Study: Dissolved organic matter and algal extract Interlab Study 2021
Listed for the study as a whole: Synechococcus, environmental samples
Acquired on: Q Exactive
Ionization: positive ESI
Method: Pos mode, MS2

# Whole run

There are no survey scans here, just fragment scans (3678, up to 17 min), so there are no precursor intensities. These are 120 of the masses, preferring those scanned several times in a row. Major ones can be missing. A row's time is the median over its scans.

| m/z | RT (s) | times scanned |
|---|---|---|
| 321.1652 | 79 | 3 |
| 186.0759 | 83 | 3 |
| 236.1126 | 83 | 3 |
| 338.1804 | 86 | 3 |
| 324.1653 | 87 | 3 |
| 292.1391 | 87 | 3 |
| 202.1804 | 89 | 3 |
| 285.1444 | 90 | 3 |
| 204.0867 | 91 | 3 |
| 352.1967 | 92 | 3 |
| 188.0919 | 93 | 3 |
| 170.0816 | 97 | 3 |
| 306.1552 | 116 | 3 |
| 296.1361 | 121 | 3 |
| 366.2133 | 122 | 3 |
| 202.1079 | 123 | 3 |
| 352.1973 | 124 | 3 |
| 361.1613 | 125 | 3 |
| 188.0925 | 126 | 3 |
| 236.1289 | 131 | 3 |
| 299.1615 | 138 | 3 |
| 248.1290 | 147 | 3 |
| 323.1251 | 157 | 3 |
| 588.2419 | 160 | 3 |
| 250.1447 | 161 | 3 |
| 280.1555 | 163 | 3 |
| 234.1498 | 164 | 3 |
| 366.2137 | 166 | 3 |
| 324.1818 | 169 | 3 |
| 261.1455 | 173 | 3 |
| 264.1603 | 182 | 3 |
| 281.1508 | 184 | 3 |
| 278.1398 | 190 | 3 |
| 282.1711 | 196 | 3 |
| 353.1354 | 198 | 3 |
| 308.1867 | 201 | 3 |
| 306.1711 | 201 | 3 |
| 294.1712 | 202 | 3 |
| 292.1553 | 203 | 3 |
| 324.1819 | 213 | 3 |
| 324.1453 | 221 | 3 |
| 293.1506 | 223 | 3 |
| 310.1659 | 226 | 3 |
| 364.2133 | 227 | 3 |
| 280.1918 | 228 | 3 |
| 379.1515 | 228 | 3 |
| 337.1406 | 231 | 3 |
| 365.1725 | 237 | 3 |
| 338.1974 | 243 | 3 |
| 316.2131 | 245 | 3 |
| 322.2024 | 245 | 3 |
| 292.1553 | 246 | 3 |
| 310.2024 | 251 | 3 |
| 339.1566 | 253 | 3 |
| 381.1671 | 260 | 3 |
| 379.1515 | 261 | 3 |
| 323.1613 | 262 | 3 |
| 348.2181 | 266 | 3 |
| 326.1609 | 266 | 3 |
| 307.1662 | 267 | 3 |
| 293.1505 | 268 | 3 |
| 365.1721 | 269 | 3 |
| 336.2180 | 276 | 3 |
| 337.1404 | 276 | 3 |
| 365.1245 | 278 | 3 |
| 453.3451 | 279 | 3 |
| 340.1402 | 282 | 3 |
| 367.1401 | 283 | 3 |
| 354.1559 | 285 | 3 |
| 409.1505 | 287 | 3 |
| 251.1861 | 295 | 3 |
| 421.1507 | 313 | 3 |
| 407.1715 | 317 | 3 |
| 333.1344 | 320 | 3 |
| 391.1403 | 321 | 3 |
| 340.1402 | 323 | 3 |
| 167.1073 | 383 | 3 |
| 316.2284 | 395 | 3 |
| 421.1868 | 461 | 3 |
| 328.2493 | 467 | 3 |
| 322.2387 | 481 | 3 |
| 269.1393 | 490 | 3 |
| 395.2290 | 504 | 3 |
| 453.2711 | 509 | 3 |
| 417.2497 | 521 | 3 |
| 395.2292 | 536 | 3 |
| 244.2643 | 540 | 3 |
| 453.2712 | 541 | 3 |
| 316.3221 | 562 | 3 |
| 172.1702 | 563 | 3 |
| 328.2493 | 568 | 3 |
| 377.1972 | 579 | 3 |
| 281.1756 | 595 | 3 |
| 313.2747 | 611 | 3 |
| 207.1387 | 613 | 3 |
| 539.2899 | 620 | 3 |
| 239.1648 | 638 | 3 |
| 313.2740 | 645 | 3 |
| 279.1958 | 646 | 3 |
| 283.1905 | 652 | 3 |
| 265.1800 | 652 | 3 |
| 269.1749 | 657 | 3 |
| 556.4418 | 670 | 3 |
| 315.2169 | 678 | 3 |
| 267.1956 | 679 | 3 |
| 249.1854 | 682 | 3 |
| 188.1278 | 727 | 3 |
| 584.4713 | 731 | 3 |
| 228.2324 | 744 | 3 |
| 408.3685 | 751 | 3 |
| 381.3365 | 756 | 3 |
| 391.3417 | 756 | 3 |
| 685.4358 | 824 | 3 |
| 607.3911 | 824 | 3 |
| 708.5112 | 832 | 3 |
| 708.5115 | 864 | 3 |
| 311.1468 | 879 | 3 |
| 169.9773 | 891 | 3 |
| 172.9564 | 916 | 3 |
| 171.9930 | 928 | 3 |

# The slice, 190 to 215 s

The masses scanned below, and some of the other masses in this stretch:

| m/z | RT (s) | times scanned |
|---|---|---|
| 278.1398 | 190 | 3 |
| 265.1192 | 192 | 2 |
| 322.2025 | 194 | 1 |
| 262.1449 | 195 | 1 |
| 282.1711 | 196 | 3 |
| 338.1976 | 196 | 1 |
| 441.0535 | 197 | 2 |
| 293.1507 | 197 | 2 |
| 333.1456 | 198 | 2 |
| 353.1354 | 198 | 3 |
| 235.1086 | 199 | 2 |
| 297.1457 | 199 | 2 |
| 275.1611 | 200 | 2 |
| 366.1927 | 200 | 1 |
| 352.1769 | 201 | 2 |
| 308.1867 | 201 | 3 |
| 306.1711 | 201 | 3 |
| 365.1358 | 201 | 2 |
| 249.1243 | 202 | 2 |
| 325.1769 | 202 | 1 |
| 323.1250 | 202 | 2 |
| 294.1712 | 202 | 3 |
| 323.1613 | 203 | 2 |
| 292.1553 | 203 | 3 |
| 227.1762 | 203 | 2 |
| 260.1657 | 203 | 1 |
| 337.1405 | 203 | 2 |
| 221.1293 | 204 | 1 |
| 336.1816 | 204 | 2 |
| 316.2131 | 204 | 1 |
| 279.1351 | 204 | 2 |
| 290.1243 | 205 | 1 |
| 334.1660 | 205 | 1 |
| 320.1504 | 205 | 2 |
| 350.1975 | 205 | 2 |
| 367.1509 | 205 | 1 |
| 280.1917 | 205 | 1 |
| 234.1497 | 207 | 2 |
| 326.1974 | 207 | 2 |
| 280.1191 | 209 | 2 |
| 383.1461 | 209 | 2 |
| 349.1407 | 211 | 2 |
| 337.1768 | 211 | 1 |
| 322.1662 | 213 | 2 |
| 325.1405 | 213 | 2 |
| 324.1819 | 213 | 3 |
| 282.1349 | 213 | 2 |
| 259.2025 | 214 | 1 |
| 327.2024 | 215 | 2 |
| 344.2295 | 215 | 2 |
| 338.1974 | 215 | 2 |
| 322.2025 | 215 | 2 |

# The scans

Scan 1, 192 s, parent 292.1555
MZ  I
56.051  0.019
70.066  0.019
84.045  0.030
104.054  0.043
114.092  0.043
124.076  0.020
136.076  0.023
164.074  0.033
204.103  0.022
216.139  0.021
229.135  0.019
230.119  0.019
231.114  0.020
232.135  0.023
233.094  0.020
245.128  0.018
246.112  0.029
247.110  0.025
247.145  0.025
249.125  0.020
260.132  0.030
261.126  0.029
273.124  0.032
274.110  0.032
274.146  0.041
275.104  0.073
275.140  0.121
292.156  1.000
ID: Best ion formula, uncertain: C16H22NO4+. A better scan would help confirm this.

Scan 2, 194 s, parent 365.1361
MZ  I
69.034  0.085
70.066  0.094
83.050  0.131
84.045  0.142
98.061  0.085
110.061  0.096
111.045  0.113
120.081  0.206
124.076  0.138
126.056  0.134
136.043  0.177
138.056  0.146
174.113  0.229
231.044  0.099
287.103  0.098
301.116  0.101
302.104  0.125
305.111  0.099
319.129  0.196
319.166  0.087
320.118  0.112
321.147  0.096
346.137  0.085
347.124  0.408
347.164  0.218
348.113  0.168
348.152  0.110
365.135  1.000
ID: Best ion formula, uncertain: C17H21N2O7+.
Peak assignments: 365.135 C17H21N2O7+ precursor | 347.124 C17H19N2O6+ (H2O lost) | 321.147 C16H21N2O5+ (CO2 lost) | 319.129 C16H19N2O5+ (CH2O2 lost) | 302.104 C16H16NO5+ (CH5NO2 lost) | 301.116 C13H19NO7+• | 287.103 C15H15N2O4+ (C2H6O3 lost) | 174.113 C8H16NO3+ (C9H5NO4 lost) | 138.056 C7H8NO2+ | 126.056 C6H8NO2+ | 124.076 C7H10NO+ | 120.081 C8H10N+ | 111.045 C6H7O2+ | 110.061 C6H8NO+ | 98.061 C5H8NO+ | 84.045 C4H6NO+ | 83.050 C5H7O+ | 70.066 C4H8N+ | 69.034 C4H5O+

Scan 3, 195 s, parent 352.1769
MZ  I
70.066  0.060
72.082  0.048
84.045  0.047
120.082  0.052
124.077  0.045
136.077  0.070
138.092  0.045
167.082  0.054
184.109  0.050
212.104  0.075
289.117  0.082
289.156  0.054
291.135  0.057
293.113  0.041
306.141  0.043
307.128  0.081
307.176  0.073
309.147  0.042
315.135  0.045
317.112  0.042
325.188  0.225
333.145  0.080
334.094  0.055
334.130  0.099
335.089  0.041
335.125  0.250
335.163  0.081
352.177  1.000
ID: Best ion formula, uncertain: C18H26NO6+. The call may need more than this one scan.

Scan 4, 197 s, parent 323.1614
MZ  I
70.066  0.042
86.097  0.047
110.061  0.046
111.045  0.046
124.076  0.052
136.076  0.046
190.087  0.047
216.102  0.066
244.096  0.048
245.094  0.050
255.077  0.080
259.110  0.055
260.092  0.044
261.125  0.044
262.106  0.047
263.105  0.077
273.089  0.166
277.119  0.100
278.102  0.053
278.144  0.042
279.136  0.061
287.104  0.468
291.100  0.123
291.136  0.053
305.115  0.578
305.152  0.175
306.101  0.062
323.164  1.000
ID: Best ion formula, uncertain: C16H23N2O5+. The call may need more than this one scan.

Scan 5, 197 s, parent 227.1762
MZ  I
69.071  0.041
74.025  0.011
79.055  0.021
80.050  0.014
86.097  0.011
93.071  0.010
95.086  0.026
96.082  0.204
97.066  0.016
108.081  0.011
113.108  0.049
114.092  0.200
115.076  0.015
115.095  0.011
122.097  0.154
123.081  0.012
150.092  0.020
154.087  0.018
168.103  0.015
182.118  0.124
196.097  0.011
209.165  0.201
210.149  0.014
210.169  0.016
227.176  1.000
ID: Best ion formula, uncertain: C12H23N2O2+. A better scan would help confirm this.
Peak assignments: 227.176 C12H23N2O2+ precursor | 210.149 C12H20NO2+ (NH3 lost) | 209.165 C12H21N2O+ (H2O lost) | 182.118 C10H16NO2+ (C2H7N lost) | 168.103 C9H14NO2+ (C3H9N lost) | 154.087 C8H12NO2+ (C4H11N lost) | 150.092 C9H12NO+ | 122.097 C8H12N+ (C4H11NO2 lost) | 115.076 C6H11O2+ (C6H12N2 lost) | 114.092 C6H12NO+ (C6H11NO lost) | 113.108 C6H13N2+ (C6H10O2 lost) | 108.081 C7H10N+ (C5H13NO2 lost) | 97.066 C6H9O+ (C6H14N2O lost) | 96.082 C6H10N+ (C6H13NO2 lost) | 95.086 C7H11+ (C5H12N2O2 lost) | 93.071 C7H9+ (C5H14N2O2 lost) | 86.097 C5H12N+ (C7H11NO2 lost) | 80.050 C5H6N+ (C7H17NO2 lost) | 79.055 C6H7+ (C6H16N2O2 lost) | 74.025 C2H4NO2+ (C10H19N lost) | 69.071 C5H9+ (C7H14N2O2 lost)

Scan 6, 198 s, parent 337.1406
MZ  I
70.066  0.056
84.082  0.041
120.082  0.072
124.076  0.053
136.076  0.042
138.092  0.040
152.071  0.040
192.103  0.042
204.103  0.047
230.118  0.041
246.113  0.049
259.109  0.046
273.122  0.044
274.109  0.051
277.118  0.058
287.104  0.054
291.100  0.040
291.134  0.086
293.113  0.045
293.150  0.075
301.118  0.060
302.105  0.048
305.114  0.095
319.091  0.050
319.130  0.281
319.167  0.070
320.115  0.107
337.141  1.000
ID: Composition C16H21N2O6+; not identified further.
Peak assignments: 337.141 C16H21N2O6+ precursor | 320.115 C16H18NO6+ (NH3 lost) | 319.130 C16H19N2O5+ (H2O lost) | 305.114 C15H17N2O5+ (CH4O lost) | 302.105 C16H16NO5+ (H2O + NH3 lost) | 301.118 C16H17N2O4+ (2 H2O lost) | 293.150 C15H21N2O4+ (CO2 lost) | 293.113 C14H17N2O5+ (C2H4O lost) | 291.134 C15H19N2O4+ (CH2O2 lost) | 291.100 C14H15N2O5+ (C2H6O lost) | 287.104 C15H15N2O4+ | 277.118 C14H17N2O4+ (C2H4O2 lost) | 274.109 C15H16NO4+ (CH5NO2 lost) | 273.122 C12H19NO6+• | 259.109 C14H15N2O3+ (C2H6O3 lost) | 246.113 C14H16NO3+ (C2H5NO3 lost) | 230.118 C14H16NO2+ (C2H5NO4 lost) | 204.103 C12H14NO2+ (C4H7NO4 lost) | 192.103 C11H14NO2+ (C5H7NO4 lost) | 152.071 C8H10NO2+ (C8H11NO4 lost) | 138.092 C8H12NO+ (C8H9NO5 lost) | 136.076 C8H10NO+ | 124.076 C7H10NO+ | 120.082 C8H10N+ | 84.082 C5H10N+ | 70.066 C4H8N+

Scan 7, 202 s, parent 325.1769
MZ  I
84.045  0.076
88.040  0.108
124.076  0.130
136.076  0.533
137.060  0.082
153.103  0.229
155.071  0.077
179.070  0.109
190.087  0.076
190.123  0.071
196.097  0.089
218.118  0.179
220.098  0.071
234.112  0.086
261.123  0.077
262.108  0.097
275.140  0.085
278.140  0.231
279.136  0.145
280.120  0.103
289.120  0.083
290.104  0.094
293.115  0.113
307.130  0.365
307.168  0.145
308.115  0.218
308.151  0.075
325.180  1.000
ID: Neutral losses: H2O to 307.168, C2H7N to 280.120, C2H6O to 279.136, C3H9NO2 to 234.112. Low-mass fragments fit 88.040 C3H6NO2+, 84.045 C4H6NO+.

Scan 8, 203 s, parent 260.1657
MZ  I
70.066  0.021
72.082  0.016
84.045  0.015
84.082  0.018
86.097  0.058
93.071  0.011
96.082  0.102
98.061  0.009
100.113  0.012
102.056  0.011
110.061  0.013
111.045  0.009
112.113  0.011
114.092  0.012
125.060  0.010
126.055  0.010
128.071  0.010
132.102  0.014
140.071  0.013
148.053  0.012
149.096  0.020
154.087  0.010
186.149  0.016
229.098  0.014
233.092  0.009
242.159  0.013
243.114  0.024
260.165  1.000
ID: Composition C16H22NO2+; not identified further.
Peak assignments: 260.165 C16H22NO2+ precursor | 154.087 C8H12NO2+ (C8H10 lost) | 149.096 C10H13O+ (C6H9NO lost) | 148.053 C9H8O2+• | 140.071 C7H10NO2+ (C9H12 lost) | 132.102 C6H14NO2+ (C10H8 lost) | 128.071 C6H10NO2+ (C10H12 lost) | 126.055 C6H8NO2+ (C10H14 lost) | 125.060 C7H9O2+ (C9H13N lost) | 114.092 C6H12NO+ (C10H10O lost) | 112.113 C7H14N+ (C9H8O2 lost) | 111.045 C6H7O2+ (C10H15N lost) | 110.061 C6H8NO+ (C10H14O lost) | 102.056 C4H8NO2+ (C12H14 lost) | 100.113 C6H14N+ (C10H8O2 lost) | 98.061 C5H8NO+ (C11H14O lost) | 96.082 C6H10N+ (C10H12O2 lost) | 93.071 C7H9+ (C9H13NO2 lost) | 86.097 C5H12N+ (C11H10O2 lost) | 84.082 C5H10N+ (C11H12O2 lost) | 84.045 C4H6NO+ (C12H16O lost) | 72.082 C4H10N+ (C12H12O2 lost) | 70.066 C4H8N+ (C12H14O2 lost)

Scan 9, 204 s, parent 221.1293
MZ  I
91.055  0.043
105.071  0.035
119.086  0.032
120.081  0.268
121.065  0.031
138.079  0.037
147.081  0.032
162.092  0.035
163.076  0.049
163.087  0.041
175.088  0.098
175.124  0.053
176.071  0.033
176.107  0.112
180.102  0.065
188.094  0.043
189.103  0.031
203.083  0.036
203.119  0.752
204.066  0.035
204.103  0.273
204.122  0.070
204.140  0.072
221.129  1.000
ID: Composition C12H17N2O2+; not identified further.
Peak assignments: 221.129 C12H17N2O2+ precursor | 204.103 C12H14NO2+ (NH3 lost) | 203.119 C12H15N2O+ (H2O lost) | 189.103 C11H13N2O+ (CH4O lost) | 180.102 C10H14NO2+ (C2H3N lost) | 176.107 C11H14NO+ (CH3NO lost) | 176.071 C10H10NO2+ (C2H7N lost) | 175.124 C11H15N2+ (CH2O2 lost) | 175.088 C10H11N2O+ (C2H6O lost) | 163.087 C9H11N2O+ (C3H6O lost) | 163.076 C10H11O2+ (C2H6N2 lost) | 162.092 C10H12NO+ (C2H5NO lost) | 147.081 C10H11O+ (C2H6N2O lost) | 121.065 C8H9O+ (C4H8N2O lost) | 120.081 C8H10N+ (C4H7NO2 lost) | 119.086 C9H11+ (C3H6N2O2 lost) | 105.071 C8H9+ (C4H8N2O2 lost) | 91.055 C7H7+ (C5H10N2O2 lost)

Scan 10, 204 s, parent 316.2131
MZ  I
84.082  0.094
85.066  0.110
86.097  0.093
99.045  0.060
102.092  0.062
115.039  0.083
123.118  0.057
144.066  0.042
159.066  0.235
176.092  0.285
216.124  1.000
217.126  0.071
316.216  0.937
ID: Formula candidates: C16H30NO5+, score 0.72. The first would be C16H29NO5 as [M+H]+. Assuming C16H30NO5+: fragments: 216.124 C10H18NO4+, 176.092 C7H14NO4+, 159.066 C7H11O4+, 144.066 C6H10NO3+, 123.118 C9H15+, 115.039 C5H7O3+, 102.092 C5H12NO+, 99.045 C5H7O2+, 86.097 C5H12N+, 85.066 C5H9O+, 84.082 C5H10N+.

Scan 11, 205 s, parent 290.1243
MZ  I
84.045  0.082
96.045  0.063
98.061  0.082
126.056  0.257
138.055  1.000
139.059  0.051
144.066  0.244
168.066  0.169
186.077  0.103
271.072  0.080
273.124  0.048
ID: Composition C12H20NO7+; not identified further. Class: Organooxygen compounds.
Peak assignments: 186.077 C8H12NO4+ (C4H8O3 lost) | 168.066 C8H10NO3+ (C4H10O4 lost) | 144.066 C6H10NO3+ (C6H10O4 lost) | 138.055 C7H8NO2+ (C5H12O5 lost) | 126.056 C6H8NO2+ (C6H12O5 lost) | 98.061 C5H8NO+ (C7H12O6 lost) | 96.045 C5H6NO+ (C7H14O6 lost) | 84.045 C4H6NO+
Possible structures for C12H19NO7 [M+H]+ (probability): C=C(C)C(=O)OC1OC(CO)C(O)C(O)C1NC(C)=O (13%) | CC(=O)N(C(=O)C1CC1)C1C(O)OC(CO)C(O)C1O (in silico) (4%) | C=C(C)C(=O)OCC1OC(O)C(NC(C)=O)C(O)C1O (3%) | other (80%)

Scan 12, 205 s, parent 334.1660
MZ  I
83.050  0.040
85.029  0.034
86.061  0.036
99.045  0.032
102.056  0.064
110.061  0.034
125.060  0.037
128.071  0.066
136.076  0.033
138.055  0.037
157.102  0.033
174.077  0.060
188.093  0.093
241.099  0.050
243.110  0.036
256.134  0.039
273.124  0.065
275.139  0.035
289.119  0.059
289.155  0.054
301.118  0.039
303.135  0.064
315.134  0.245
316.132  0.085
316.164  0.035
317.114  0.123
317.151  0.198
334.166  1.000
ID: Low-mass fragments fit 157.102 C12H13+, 102.056 C4H8NO2+, 99.045 C5H7O2+, 86.061 C4H8NO+, 85.029 C4H5O2+, 83.050 C5H7O+.

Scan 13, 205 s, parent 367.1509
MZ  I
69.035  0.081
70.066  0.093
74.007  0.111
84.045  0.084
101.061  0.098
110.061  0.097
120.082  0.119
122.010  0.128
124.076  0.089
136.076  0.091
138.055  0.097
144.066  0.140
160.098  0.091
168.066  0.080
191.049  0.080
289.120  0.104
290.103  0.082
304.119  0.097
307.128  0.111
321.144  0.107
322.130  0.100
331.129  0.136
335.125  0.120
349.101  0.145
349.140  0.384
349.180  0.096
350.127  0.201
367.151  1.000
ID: Best ion formula, uncertain: C17H23N2O7+.
Peak assignments: 367.151 C17H23N2O7+ precursor | 350.127 C17H20NO7+ (NH3 lost) | 349.140 C17H21N2O6+ (H2O lost) | 335.125 C16H19N2O6+ (CH4O lost) | 331.129 C17H19N2O5+ (2 H2O lost) | 322.130 C16H20NO6+ (CH3NO lost) | 321.144 C16H21N2O5+ (CH2O2 lost) | 307.128 C15H19N2O5+ (C2H4O2 lost) | 304.119 C16H18NO5+ (CH5NO2 lost) | 290.103 C15H16NO5+ (C2H7NO2 lost) | 289.120 C15H17N2O4+ (C2H6O3 lost) | 168.066 C8H10NO3+ (C9H13NO4 lost) | 160.098 C7H14NO3+ | 144.066 C6H10NO3+ | 138.055 C7H8NO2+ | 136.076 C8H10NO+ | 124.076 C7H10NO+ | 122.010 C2H4NO5+ | 120.082 C8H10N+ | 110.061 C6H8NO+ | 101.061 C5H9O2+ | 84.045 C4H6NO+ | 70.066 C4H8N+ | 69.035 C4H5O+

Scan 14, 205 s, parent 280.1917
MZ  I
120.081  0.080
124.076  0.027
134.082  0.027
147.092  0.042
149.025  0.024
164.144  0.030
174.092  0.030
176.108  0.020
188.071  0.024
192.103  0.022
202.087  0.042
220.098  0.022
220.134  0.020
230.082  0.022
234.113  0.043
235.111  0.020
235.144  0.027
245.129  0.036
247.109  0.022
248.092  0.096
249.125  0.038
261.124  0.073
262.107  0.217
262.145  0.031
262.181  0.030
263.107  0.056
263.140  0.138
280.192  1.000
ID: Neutral losses: H2O to 262.181. Low-mass fragments fit 164.144 C11H18N+, 134.082 C5H12NO3+, 120.081 C8H10N+. Possible markers: 120.081 (phenylalanine immonium).

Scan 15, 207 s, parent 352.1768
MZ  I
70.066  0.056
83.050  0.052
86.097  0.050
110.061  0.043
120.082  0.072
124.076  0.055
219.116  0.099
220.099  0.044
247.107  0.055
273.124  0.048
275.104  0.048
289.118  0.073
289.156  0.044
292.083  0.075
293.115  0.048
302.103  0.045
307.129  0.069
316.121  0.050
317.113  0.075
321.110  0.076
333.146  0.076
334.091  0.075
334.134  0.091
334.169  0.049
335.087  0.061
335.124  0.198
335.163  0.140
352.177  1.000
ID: Best ion formula, uncertain: C18H26NO6+. The call may need more than this one scan.

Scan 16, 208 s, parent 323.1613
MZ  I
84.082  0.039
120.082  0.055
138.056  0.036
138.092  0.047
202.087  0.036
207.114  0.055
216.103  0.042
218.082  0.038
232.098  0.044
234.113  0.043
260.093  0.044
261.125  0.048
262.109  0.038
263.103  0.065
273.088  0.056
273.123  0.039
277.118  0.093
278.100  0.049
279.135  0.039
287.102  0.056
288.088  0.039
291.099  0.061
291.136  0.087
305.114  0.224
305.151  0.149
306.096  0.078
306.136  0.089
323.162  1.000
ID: Best ion formula, uncertain: C16H23N2O5+. A better scan would help confirm this.
Peak assignments: 323.162 C16H23N2O5+ precursor | 306.136 C16H20NO5+ (NH3 lost) | 305.151 C16H21N2O4+ (H2O lost) | 291.136 C15H19N2O4+ (CH4O lost) | 279.135 C14H19N2O4+ (C2H4O lost) | 277.118 C14H17N2O4+ (C2H6O lost) | 273.123 C15H17N2O3+ | 263.103 C13H15N2O4+ (C3H8O lost) | 262.109 C14H16NO4+ (C2H7NO lost) | 261.125 C14H17N2O3+ (C2H6O2 lost) | 260.093 C14H14NO4+ | 234.113 C13H16NO3+ (C3H7NO2 lost) | 232.098 C13H14NO3+ (C3H9NO2 lost) | 218.082 C12H12NO3+ (C4H11NO2 lost) | 216.103 C13H14NO2+ (C3H9NO3 lost) | 207.114 C11H15N2O2+ (C5H8O3 lost) | 202.087 C12H12NO2+ (C4H11NO3 lost) | 138.092 C8H12NO+ (C8H11NO4 lost) | 138.056 C7H8NO2+ (C9H15NO3 lost) | 120.082 C8H10N+ | 84.082 C5H10N+

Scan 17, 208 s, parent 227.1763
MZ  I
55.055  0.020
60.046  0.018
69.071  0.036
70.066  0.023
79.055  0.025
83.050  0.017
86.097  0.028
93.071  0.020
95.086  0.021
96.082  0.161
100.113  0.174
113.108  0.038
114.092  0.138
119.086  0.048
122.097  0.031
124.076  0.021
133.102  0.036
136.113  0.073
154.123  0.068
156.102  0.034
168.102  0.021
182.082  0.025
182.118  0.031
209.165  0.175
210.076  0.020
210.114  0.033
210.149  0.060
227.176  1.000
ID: Composition C12H23N2O2+; not identified further.
Peak assignments: 227.176 C12H23N2O2+ precursor | 210.149 C12H20NO2+ (NH3 lost) | 209.165 C12H21N2O+ (H2O lost) | 182.118 C10H16NO2+ (C2H7N lost) | 168.102 C9H14NO2+ (C3H9N lost) | 156.102 C8H14NO2+ (C4H9N lost) | 154.123 C9H16NO+ (C3H7NO lost) | 136.113 C9H14N+ (C3H9NO2 lost) | 124.076 C7H10NO+ (C5H13NO lost) | 122.097 C8H12N+ (C4H11NO2 lost) | 119.086 C9H11+ | 114.092 C6H12NO+ (C6H11NO lost) | 113.108 C6H13N2+ (C6H10O2 lost) | 100.113 C6H14N+ (C6H9NO2 lost) | 96.082 C6H10N+ (C6H13NO2 lost) | 95.086 C7H11+ (C5H12N2O2 lost) | 93.071 C7H9+ (C5H14N2O2 lost) | 86.097 C5H12N+ (C7H11NO2 lost) | 83.050 C5H7O+ (C7H16N2O lost) | 79.055 C6H7+ (C6H16N2O2 lost) | 70.066 C4H8N+ (C8H15NO2 lost) | 69.071 C5H9+ (C7H14N2O2 lost) | 60.046 C2H6NO+ (C10H17NO lost) | 55.055 C4H7+ (C8H16N2O2 lost)

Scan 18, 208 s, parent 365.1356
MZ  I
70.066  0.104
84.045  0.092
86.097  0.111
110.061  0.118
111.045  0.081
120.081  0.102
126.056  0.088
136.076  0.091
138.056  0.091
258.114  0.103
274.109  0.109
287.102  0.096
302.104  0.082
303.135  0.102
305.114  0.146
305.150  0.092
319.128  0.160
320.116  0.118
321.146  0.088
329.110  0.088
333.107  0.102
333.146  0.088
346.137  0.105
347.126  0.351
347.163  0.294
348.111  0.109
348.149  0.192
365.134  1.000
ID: Best ion formula, uncertain: C17H21N2O7+.
Peak assignments: 365.134 C17H21N2O7+ precursor | 348.111 C17H18NO7+ (NH3 lost) | 347.126 C17H19N2O6+ (H2O lost) | 321.146 C16H21N2O5+ (CO2 lost) | 320.116 C16H18NO6+ (CH3NO lost) | 305.114 C15H17N2O5+ (C2H4O2 lost) | 303.135 C16H19N2O4+ (CH2O3 lost) | 302.104 C16H16NO5+ (CH5NO2 lost) | 287.102 C12H17NO7+• | 274.109 C15H16NO4+ (C2H5NO3 lost) | 258.114 C15H16NO3+ (C2H5NO4 lost) | 138.056 C7H8NO2+ | 136.076 C8H10NO+ | 126.056 C6H8NO2+ | 120.081 C8H10N+ | 111.045 C6H7O2+ | 110.061 C6H8NO+ | 86.097 C5H12N+ | 84.045 C4H6NO+ | 70.066 C4H8N+

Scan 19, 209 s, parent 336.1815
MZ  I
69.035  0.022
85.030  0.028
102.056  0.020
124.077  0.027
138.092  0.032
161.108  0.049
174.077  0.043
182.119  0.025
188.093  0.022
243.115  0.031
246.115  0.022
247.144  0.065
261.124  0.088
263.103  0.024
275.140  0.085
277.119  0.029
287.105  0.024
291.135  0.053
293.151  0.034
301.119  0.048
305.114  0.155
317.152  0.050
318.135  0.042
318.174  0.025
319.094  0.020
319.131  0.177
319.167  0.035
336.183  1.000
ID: Reads as metal adduct ion.

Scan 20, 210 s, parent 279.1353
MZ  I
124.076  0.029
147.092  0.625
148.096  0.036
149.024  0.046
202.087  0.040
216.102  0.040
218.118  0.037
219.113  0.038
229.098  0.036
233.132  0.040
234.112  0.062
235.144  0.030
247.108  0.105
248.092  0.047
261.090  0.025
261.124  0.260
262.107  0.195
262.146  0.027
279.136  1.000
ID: Composition C14H19N2O4+; not identified further.
Peak assignments: 279.136 C14H19N2O4+ precursor | 262.107 C14H16NO4+ (NH3 lost) | 261.124 C14H17N2O3+ (H2O lost) | 248.092 C13H14NO4+ (CH5N lost) | 247.108 C13H15N2O3+ (CH4O lost) | 235.144 C13H19N2O2+ (CO2 lost) | 234.112 C13H16NO3+ (CH3NO lost) | 229.098 C13H13N2O2+ | 219.113 C12H15N2O2+ (C2H4O2 lost) | 218.118 C13H16NO2+ (CH3NO2 lost) | 216.102 C13H14NO2+ (CH5NO2 lost) | 202.087 C12H12NO2+ (C2H7NO2 lost) | 149.024 C8H5O3+ (C6H14N2O lost) | 147.092 C9H11N2+ (C5H8O4 lost) | 124.076 C7H10NO+ (C7H9NO3 lost)

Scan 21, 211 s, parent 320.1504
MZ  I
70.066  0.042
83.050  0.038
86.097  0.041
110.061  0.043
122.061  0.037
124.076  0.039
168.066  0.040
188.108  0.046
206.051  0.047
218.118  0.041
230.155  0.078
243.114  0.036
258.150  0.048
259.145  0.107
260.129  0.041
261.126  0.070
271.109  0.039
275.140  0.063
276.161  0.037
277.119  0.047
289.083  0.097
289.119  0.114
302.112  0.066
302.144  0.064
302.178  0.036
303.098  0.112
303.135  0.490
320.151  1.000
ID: Best ion formula, uncertain: C17H22NO5+.

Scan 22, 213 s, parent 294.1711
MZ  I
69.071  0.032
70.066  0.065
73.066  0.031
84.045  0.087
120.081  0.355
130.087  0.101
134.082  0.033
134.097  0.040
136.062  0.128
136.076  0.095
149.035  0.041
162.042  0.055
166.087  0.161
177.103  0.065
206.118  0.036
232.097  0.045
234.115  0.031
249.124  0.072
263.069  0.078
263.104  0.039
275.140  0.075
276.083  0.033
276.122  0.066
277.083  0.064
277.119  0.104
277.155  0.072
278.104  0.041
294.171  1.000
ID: Best ion formula, uncertain: C16H24NO4+. A better scan would help confirm this.
Peak assignments: 294.171 C16H24NO4+ precursor | 234.115 C13H16NO3+ (C3H8O lost) | 232.097 C13H14NO3+ | 206.118 C12H16NO2+ (C4H8O2 lost) | 166.087 C9H12NO2+ (C7H12O2 lost) | 136.076 C8H10NO+ (C8H14O3 lost) | 134.097 C9H12N+ (C7H12O4 lost) | 134.082 C5H12NO3+ (C11H12O lost) | 130.087 C6H12NO2+ (C10H12O2 lost) | 120.081 C8H10N+ (C8H14O4 lost) | 84.045 C4H6NO+ | 73.066 C4H9O+ | 70.066 C4H8N+ | 69.071 C5H9+

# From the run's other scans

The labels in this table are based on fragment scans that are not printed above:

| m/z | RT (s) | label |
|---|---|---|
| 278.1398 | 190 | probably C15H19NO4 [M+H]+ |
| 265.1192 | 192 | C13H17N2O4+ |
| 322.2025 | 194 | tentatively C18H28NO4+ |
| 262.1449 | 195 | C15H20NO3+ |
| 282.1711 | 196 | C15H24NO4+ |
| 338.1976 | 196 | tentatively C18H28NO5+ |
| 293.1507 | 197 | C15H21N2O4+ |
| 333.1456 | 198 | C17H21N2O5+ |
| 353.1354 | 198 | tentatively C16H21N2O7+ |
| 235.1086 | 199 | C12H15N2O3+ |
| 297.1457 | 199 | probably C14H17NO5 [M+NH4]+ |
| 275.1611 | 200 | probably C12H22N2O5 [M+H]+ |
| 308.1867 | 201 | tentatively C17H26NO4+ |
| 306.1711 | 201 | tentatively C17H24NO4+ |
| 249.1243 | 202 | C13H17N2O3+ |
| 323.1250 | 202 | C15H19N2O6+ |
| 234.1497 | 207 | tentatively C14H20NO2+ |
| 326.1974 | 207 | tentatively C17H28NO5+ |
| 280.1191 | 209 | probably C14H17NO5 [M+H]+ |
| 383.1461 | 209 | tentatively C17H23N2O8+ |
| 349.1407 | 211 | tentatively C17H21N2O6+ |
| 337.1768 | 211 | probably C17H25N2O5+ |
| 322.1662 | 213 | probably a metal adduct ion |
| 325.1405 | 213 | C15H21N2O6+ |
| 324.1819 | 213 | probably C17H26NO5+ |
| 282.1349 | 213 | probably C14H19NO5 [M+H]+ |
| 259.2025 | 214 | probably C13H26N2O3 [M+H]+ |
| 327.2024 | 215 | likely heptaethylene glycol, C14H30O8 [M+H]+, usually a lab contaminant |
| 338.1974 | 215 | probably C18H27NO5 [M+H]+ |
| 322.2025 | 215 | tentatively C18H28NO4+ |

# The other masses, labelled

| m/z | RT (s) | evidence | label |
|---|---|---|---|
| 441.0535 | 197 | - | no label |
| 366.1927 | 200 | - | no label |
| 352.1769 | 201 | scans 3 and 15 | tentatively C18H26NO6+ |
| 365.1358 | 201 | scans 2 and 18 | tentatively C17H21N2O7+ |
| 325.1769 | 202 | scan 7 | no label |
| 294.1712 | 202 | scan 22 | tentatively C16H24NO4+ |
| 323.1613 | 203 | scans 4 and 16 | tentatively C16H23N2O5+ |
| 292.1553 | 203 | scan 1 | tentatively C16H22NO4+ |
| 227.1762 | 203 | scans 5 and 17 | tentatively C12H23N2O2+ |
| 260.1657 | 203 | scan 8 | C16H22NO2+ |
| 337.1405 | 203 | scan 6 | C16H21N2O6+ |
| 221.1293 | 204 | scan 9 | C12H17N2O2+ |
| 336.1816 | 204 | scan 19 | probably a metal adduct ion |
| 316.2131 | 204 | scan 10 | no label |
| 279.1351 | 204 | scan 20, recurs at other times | C14H19N2O4+ (perhaps background, or a peak's tail) |
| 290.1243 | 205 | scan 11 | C12H20NO7+ |
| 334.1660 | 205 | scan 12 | no label |
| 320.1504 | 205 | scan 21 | tentatively C17H22NO5+ |
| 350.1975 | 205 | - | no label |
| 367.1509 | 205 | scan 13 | tentatively C17H23N2O7+ |
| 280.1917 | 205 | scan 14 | no label |
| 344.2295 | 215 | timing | probably [M+NH4]+ of the molecule that gives 327.2024 (likely heptaethylene glycol), usually a lab contaminant |

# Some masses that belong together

- At 215 s, 2 masses probably come from one molecule, likely heptaethylene glycol (C14H30O8), usually a lab contaminant: 327.2024 [M+H]+ and 344.2295 [M+NH4]+.